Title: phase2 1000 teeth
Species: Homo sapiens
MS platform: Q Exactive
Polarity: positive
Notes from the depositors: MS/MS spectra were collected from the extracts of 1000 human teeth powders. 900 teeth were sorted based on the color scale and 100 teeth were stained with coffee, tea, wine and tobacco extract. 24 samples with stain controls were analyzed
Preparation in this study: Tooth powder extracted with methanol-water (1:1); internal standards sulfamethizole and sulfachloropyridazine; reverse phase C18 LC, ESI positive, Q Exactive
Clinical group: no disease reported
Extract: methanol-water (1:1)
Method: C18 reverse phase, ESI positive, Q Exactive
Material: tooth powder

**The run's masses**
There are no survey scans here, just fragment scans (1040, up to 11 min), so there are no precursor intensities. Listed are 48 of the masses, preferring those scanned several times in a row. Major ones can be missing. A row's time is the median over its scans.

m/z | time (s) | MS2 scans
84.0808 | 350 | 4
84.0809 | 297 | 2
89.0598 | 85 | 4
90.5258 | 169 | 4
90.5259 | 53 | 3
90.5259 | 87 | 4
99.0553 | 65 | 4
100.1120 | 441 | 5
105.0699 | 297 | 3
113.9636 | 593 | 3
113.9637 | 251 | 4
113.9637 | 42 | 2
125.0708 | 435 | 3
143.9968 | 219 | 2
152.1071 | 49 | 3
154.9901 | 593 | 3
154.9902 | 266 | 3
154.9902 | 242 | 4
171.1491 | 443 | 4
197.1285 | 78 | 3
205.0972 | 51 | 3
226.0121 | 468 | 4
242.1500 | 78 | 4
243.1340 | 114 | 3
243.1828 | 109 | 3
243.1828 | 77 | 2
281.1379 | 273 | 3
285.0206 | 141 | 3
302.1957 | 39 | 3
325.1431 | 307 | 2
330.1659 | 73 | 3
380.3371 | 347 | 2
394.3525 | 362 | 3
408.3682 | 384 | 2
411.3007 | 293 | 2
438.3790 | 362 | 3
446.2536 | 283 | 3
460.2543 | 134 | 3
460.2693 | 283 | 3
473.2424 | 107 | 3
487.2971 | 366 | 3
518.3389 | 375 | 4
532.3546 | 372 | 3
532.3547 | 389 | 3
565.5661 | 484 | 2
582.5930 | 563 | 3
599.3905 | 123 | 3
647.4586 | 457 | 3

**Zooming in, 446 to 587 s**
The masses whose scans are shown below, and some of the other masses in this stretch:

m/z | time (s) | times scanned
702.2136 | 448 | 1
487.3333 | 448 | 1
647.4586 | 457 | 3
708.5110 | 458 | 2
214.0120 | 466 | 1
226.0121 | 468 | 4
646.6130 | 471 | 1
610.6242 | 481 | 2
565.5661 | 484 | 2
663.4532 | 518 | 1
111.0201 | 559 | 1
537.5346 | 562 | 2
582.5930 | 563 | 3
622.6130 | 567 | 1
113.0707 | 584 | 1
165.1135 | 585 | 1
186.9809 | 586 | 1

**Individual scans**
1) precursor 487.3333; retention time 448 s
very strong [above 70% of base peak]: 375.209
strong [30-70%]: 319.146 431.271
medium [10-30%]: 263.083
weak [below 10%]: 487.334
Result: Likely formula C30H47O3P ([M+H]+, ion C30H48O3P+). Likely class: Benzene and substituted derivatives.
Candidates for C30H47O3P [M+H]+, with the chance of each: CCP(=O)(Oc1ccc(C(C)(C)C)cc1C(C)(C)C)Oc1ccc(C(C)(C)C)cc1C(C)(C)C (in silico): 8%; bis(2,4-ditert-butyl-6-methylphenyl) hydrogen phosphite, Cc1cc(C(C)(C)C)cc(C(C)(C)C)c1OP(O)Oc1c(C)cc(C(C)(C)C)cc1C(C)(C)C: 6%; bis(2,4-ditert-butylphenyl) ethyl phosphite, CCOP(Oc1ccc(C(C)(C)C)cc1C(C)(C)C)Oc1ccc(C(C)(C)C)cc1C(C)(C)C: 4%; bis(2,6-ditert-butyl-4-methylphenyl) hydrogen phosphite, Cc1cc(C(C)(C)C)c(OP(O)Oc2c(C(C)(C)C)cc(C)cc2C(C)(C)C)c(C(C)(C)C)c1: 4%; other: 78%
Peak assignments: m/z 263.083 C14H16O3P+; m/z 319.146 C18H24O3P+; m/z 375.209 C22H32O3P+; m/z 431.271 C26H40O3P+ (loss of C4H8); m/z 487.334 C30H48O3P+ (precursor)

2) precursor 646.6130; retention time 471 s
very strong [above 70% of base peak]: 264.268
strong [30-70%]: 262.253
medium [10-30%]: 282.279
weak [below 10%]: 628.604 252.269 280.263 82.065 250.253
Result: Level 3: Cer 42:3;O2 | C42H79NO3 | [M+H]+.
Peak assignments: m/z 82.065 C5H8N+; m/z 252.269 C17H34N+; m/z 262.253 C18H32N+; m/z 264.268 C18H34N+; m/z 280.263 C18H34NO+; m/z 282.279 C18H36NO+; m/z 628.604 C42H78NO2+ (loss of H2O)

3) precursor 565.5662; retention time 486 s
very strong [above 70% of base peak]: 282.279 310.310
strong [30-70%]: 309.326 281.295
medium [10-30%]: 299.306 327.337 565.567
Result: Composition C36H73N2O2+; not identified further. Likely class: Fatty Acyls.
Peak assignments: m/z 281.295 C18H37N2+; m/z 282.279 C18H36NO+; m/z 299.306 C18H39N2O+; m/z 309.326 C20H41N2+; m/z 310.310 C20H40NO+; m/z 327.337 C20H43N2O+; m/z 565.567 C36H73N2O2+ (precursor)

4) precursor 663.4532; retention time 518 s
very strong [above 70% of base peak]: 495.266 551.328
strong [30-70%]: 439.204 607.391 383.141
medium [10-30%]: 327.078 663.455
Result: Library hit: Tris(2,4-di-tert-butylphenyl)phosphate; C42H63O4P; [M+H]+; CC(C)(C)c1ccc(OP(=O)(Oc2ccc(C(C)(C)C)cc2C(C)(C)C)Oc2ccc(C(C)(C)C)cc2C(C)(C)C)c(C(C)(C)C)c1. Compound class: Organic acids and derivatives > Organic phosphoric acids and derivatives.
Peak assignments: m/z 383.141 C22H24O4P+; m/z 439.204 C26H32O4P+; m/z 495.266 C30H40O4P+; m/z 551.328 C34H48O4P+; m/z 607.391 C38H56O4P+ (loss of C4H8); m/z 663.455 C42H64O4P+ (precursor)

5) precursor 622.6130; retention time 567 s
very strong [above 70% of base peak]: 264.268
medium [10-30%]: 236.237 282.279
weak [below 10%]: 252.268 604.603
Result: Level 3: Cer 18:1;O2/22:0 | C40H79NO3 | [M+H]+.
Peak assignments: m/z 236.237 C16H30N+; m/z 252.268 C17H34N+; m/z 264.268 C18H34N+; m/z 282.279 C18H36NO+; m/z 604.603 C40H78NO2+ (loss of H2O)

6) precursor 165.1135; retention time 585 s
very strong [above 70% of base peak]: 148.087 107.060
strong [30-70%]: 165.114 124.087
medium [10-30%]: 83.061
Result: Composition C8H13N4+; not identified further.
Peak assignments: m/z 83.061 C4H7N2+ (loss of C4H6N2); m/z 107.060 C6H7N2+ (loss of C2H6N2); m/z 124.087 C6H10N3+ (loss of C2H3N); m/z 148.087 C8H10N3+ (loss of NH3); m/z 165.114 C8H13N4+ (precursor)

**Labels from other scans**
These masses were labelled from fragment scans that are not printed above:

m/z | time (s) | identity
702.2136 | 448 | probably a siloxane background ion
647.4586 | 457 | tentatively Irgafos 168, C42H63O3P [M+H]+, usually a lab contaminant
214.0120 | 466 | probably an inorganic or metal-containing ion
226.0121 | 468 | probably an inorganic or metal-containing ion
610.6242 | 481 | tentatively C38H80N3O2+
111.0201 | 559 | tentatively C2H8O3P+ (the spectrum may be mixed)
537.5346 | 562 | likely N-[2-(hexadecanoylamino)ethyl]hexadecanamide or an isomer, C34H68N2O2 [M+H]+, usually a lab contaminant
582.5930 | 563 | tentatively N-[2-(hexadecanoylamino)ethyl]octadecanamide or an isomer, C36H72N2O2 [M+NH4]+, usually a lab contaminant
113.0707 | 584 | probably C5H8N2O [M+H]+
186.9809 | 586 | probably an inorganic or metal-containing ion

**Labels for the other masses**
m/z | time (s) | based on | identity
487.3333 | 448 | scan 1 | probably C30H47O3P [M+H]+
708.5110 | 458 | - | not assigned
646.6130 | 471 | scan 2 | Cer 42:3;O2, C42H79NO3 [M+H]+
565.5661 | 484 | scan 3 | C36H73N2O2+
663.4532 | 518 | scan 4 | putatively Tris(2,4-di-tert-butylphenyl)phosphate, C42H63O4P [M+H]+, usually a lab contaminant
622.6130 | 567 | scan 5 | Cer 18:1;O2/22:0, C40H79NO3 [M+H]+
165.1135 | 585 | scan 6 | C8H13N4+